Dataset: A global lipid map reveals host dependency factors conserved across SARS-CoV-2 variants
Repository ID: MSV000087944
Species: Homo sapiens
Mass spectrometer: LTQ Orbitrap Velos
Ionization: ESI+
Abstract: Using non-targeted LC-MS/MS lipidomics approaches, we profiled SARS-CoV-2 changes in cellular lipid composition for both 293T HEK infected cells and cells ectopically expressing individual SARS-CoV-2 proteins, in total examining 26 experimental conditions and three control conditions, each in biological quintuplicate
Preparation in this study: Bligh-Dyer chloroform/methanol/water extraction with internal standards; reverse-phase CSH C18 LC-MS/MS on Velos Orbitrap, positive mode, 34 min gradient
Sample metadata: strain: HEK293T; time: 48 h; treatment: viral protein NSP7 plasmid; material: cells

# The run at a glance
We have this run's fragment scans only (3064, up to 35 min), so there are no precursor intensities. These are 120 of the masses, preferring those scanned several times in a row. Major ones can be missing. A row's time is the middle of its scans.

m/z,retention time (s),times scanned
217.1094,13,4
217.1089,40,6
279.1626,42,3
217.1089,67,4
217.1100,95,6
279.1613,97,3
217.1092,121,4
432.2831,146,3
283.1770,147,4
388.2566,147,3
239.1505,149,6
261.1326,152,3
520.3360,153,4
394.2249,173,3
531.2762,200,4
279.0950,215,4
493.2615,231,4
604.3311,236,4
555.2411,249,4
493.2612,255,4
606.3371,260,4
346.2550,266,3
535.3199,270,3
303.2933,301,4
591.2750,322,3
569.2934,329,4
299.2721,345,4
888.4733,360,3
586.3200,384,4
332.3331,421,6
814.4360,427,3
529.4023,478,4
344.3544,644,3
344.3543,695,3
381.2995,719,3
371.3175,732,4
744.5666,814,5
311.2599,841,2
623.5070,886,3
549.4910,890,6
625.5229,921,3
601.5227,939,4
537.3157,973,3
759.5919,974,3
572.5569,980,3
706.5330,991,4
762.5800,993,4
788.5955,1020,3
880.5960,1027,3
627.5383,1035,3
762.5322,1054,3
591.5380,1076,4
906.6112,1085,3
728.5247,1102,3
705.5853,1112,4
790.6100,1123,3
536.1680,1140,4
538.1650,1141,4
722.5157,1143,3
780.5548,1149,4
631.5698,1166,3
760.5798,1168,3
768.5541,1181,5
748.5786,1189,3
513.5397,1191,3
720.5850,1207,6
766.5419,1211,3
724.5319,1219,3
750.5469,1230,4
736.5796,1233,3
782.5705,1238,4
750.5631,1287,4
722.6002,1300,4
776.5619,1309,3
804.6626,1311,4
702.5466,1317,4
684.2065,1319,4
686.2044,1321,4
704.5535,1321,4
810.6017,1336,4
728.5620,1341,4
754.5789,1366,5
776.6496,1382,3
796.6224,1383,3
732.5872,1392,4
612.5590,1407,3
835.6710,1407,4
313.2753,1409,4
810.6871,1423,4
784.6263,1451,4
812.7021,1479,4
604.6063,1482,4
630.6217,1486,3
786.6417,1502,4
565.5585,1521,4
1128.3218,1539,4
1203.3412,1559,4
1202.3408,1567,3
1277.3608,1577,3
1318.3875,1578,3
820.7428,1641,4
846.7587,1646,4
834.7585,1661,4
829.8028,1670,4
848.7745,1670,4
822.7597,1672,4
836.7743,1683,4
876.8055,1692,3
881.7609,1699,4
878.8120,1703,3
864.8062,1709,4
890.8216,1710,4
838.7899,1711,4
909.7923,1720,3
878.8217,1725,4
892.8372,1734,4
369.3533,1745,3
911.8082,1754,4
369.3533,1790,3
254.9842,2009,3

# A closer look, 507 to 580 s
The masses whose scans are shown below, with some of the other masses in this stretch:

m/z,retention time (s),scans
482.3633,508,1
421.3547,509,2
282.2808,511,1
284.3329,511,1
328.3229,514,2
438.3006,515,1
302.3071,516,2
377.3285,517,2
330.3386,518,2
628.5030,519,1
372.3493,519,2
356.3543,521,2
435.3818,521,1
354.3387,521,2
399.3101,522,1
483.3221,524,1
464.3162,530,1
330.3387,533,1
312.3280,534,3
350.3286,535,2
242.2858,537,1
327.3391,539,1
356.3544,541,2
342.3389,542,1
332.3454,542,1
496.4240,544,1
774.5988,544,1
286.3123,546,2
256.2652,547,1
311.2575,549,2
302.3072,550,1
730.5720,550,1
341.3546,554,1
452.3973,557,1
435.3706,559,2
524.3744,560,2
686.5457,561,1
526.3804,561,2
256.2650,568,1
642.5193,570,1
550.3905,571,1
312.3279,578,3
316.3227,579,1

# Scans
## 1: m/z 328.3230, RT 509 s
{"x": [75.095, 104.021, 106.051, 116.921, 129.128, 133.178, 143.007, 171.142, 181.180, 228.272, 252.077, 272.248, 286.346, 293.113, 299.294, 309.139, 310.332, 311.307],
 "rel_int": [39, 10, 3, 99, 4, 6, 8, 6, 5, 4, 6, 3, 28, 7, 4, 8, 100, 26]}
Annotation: Tentative composition C20H42NO2+. Some main peaks are unassigned, so the spectrum may be mixed.

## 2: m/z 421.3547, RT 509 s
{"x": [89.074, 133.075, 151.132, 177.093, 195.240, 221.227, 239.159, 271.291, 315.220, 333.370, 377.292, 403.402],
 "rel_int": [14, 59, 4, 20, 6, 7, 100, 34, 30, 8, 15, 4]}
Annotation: Ion formula C23H49O6+; adduct and structure open. This scan alone may not settle the call. Some main peaks are unassigned, so the spectrum may be mixed.

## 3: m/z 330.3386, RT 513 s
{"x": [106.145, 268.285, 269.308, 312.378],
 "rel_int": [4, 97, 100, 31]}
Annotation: Tentative composition C20H44NO2+. This scan alone may not settle the call. Some main peaks are unassigned, so the spectrum may be mixed.

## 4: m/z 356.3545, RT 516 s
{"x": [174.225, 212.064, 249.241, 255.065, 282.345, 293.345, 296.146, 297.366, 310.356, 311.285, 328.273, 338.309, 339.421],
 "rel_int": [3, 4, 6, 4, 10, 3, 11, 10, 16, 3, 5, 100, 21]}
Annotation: Tentative composition C22H46NO2+. Some main peaks are unassigned, so the spectrum may be mixed.

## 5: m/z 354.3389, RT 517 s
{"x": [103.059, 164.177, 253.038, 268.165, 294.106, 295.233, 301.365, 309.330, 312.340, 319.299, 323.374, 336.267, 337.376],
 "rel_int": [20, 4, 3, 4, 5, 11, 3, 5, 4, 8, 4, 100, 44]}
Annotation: Tentative composition C22H44NO2+. This scan alone may not settle the call. Some main peaks are unassigned, so the spectrum may be mixed.

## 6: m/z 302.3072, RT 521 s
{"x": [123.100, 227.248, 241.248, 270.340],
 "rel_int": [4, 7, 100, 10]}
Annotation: Ion formula C18H40NO2+; adduct and structure open. Some main peaks are unassigned, so the spectrum may be mixed.

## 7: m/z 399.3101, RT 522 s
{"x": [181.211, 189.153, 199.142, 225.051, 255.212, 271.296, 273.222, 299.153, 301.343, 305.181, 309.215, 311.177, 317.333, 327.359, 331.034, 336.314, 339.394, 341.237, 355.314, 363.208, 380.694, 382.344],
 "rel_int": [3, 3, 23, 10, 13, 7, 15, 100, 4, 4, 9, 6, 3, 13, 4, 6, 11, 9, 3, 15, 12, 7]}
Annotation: Ion formula C21H44NaO5+; adduct and structure open. This ion alone may not settle the call. Some main peaks are unassigned, so the spectrum may be mixed.

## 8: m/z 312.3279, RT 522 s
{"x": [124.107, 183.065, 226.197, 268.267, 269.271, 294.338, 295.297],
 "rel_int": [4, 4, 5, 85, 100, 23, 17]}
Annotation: Tentative composition C20H42NO+. This scan alone may not settle the call.

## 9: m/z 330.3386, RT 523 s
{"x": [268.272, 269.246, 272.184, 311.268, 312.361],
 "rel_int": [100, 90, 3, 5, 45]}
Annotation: Tentative composition C20H44NO2+. Some main peaks are unassigned, so the spectrum may be mixed.

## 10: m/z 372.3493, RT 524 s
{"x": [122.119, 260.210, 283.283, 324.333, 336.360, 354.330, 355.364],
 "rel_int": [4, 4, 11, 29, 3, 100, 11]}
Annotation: Tentative composition C22H46NO3+. Some main peaks are unassigned, so the spectrum may be mixed.

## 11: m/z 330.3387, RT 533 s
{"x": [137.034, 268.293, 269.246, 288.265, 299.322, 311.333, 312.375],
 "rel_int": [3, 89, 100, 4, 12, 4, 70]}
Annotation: Tentative composition C20H44NO2+. This scan alone may not settle the call. Some main peaks are unassigned, so the spectrum may be mixed.

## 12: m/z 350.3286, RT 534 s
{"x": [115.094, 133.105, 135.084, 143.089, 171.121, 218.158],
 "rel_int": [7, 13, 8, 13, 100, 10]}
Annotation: Tentative composition C19H44NO4+. This ion alone may not settle the call. Some main peaks are unassigned, so the spectrum may be mixed.

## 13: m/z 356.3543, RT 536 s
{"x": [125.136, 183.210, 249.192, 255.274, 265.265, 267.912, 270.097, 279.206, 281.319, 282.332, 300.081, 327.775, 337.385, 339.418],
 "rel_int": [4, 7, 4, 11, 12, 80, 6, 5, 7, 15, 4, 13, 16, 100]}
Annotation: Ion formula C22H46NO2+; adduct and structure open.

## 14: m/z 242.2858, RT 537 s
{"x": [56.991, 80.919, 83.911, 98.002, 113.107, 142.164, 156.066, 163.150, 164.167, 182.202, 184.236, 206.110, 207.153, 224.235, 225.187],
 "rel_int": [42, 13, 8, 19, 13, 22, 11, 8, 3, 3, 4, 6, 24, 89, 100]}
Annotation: Tentative composition C16H36N+. Some main peaks are unassigned, so the spectrum may be mixed.

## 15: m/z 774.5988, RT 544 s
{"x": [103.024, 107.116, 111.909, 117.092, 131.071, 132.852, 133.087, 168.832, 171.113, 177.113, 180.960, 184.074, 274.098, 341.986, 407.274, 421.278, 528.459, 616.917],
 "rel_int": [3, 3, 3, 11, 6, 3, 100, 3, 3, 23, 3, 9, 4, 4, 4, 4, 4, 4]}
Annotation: Ion C39H84NO13+, likely [M+NH4]+ of C39H80O13; structure open. Estimated probability 0.94. Class: Organooxygen compounds.
Possible structures for C39H80O13 [M+NH4]+ (probability):
- CCCCCCCCCCCCCCCOCCOCCOCCOCCOCCOCCOCCOCCOCCOCCOCCOCCO (48%)
- none of these (52%)

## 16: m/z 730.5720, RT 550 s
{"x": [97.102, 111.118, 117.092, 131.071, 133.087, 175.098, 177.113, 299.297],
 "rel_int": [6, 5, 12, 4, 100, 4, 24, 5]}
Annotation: Fragments: 177.113 C8H17O4+, 133.087 C6H13O3+, 117.092 C6H13O2+, 97.102 C7H13+. Ion C37H80NO12+, likely [M+NH4]+ of C37H76O12; structure open. Estimated probability 0.92. Class: Organooxygen compounds.
Possible structures for C37H76O12 [M+NH4]+ (probability):
- CCCCCCCCCCCCCCCOCCOCCOCCOCCOCCOCCOCCOCCOCCOCCOCCO (51%)
- none of these (49%)

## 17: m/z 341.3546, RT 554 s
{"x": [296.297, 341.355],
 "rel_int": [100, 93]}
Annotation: Ion formula C21H45N2O+; adduct and structure open. Estimated probability 0.99. Class: Fatty Acyls.
Possible structures for C21H44N2O [M+H]+ (probability):
- N-[3-(dimethylamino)propyl]hexadecanamide, CCCCCCCCCCCCCCCC(=O)NCCCN(C)C (48%)
- N-[2-(dimethylamino)ethyl]heptadecanamide, CCCCCCCCCCCCCCCCC(=O)NCCN(C)C (16%)
- N-[2-(dimethylamino)ethyl]-N-methylhexadecanamide, CCCCCCCCCCCCCCCC(=O)N(C)CCN(C)C (6%)
- none of these (30%)

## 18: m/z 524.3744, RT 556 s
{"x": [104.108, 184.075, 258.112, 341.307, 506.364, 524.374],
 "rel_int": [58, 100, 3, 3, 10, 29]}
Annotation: Assigned product ions: 184.075 C5H15NO4P+, 104.108 C5H14NO+. LPC 18:0, C26H54NO7P, [M+H]+; lysophosphatidylcholine by its class-specific fragments. Branching and the place of the chain on the backbone are not determined.

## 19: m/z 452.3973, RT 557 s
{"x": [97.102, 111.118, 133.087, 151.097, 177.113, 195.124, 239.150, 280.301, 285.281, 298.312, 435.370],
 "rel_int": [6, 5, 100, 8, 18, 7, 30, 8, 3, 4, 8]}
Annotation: Ion C24H54NO6+, likely [M+NH4]+ of C24H50O6; structure open. Estimated probability 0.92. Class: Organooxygen compounds.
Possible structures for C24H50O6 [M+NH4]+ (probability):
- CCCCCCCCCCCCCCOCCOCCOCCOCCOCCO (54%)
- none of these (46%)

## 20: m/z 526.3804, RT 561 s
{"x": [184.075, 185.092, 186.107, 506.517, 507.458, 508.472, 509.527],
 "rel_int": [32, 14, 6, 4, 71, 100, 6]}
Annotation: Tentative composition C26H55NO7P+. The selected precursor is its M+2 isotope peak.

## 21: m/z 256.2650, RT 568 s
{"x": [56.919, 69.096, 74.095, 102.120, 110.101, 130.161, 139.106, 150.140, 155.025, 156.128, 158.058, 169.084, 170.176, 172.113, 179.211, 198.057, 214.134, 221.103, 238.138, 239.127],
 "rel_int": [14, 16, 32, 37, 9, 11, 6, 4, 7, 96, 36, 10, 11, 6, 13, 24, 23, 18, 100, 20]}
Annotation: Tentative composition C16H34NO+. This scan alone may not settle the call. Some main peaks are unassigned, so the spectrum may be mixed.

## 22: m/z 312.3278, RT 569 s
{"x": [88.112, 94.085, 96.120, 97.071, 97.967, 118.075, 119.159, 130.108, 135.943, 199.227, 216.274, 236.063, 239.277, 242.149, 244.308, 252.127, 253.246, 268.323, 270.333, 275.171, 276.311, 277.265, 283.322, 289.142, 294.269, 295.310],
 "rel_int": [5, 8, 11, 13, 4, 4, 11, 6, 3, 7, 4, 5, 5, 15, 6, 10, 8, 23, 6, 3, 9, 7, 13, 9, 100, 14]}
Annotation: Tentative composition C20H42NO+. Some main peaks are unassigned, so the spectrum may be mixed.

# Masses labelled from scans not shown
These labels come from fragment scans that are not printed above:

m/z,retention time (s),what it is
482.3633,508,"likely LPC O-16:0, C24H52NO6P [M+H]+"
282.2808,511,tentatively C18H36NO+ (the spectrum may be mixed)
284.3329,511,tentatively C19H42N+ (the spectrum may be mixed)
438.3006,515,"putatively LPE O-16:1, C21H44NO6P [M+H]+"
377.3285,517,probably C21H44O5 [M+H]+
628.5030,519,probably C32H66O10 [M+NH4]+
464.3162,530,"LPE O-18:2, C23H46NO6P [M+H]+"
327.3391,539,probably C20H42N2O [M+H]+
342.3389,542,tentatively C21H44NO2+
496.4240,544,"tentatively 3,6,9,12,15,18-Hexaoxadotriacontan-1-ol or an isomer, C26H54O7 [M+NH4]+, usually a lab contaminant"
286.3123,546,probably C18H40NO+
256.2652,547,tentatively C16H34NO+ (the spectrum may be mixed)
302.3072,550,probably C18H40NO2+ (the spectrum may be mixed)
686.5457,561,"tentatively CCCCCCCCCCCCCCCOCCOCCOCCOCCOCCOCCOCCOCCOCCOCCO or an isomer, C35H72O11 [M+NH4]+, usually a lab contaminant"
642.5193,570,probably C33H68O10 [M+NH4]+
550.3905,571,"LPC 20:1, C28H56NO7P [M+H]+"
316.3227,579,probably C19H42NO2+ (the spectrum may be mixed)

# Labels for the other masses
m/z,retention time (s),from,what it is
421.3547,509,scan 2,probably C23H49O6+ (the spectrum may be mixed)
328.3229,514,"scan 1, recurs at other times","tentatively C20H42NO2+ (the spectrum may be mixed) (perhaps background, or a peak's tail)"
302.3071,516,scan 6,probably C18H40NO2+ (the spectrum may be mixed)
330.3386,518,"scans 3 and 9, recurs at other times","tentatively C20H44NO2+ (the spectrum may be mixed) (perhaps background, or a peak's tail)"
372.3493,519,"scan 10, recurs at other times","tentatively C22H46NO3+ (the spectrum may be mixed) (perhaps background, or a peak's tail)"
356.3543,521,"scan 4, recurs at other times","tentatively C22H46NO2+ (the spectrum may be mixed) (perhaps background, or a peak's tail)"
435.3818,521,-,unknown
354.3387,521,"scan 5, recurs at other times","tentatively C22H44NO2+ (the spectrum may be mixed) (perhaps background, or a peak's tail)"
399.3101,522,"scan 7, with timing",probably [M+Na]+ of the molecule that gives 377.3285 (C21H44O5)
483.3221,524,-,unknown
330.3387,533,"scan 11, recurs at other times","tentatively C20H44NO2+ (the spectrum may be mixed) (perhaps background, or a peak's tail)"
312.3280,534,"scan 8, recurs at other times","tentatively C20H42NO+ (perhaps background, or a peak's tail)"
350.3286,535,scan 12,tentatively C19H44NO4+ (the spectrum may be mixed)
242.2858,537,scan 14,tentatively C16H36N+ (the spectrum may be mixed)
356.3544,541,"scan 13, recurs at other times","probably C22H46NO2+ (perhaps background, or a peak's tail)"
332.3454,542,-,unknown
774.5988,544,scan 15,probably C39H80O13 [M+NH4]+
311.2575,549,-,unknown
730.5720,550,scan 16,probably C37H76O12 [M+NH4]+
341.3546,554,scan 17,C21H45N2O+
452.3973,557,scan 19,probably C24H50O6 [M+NH4]+
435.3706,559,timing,probably [M+H]+ of the molecule that gives 452.3973 (C24H50O6)
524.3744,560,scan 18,"LPC 18:0, C26H54NO7P [M+H]+"
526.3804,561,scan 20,perhaps an isotope peak of C26H55NO7P+
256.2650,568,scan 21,tentatively C16H34NO+ (the spectrum may be mixed)
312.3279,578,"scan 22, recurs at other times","tentatively C20H42NO+ (the spectrum may be mixed) (perhaps background, or a peak's tail)"

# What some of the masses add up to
- At 517 s, 2 masses probably come from one molecule, C21H44O5: 377.3285 [M+H]+ and 399.3101 [M+Na]+.
- At 557 s, 2 masses probably come from one molecule, C24H50O6: 452.3973 [M+NH4]+ and 435.3706 [M+H]+.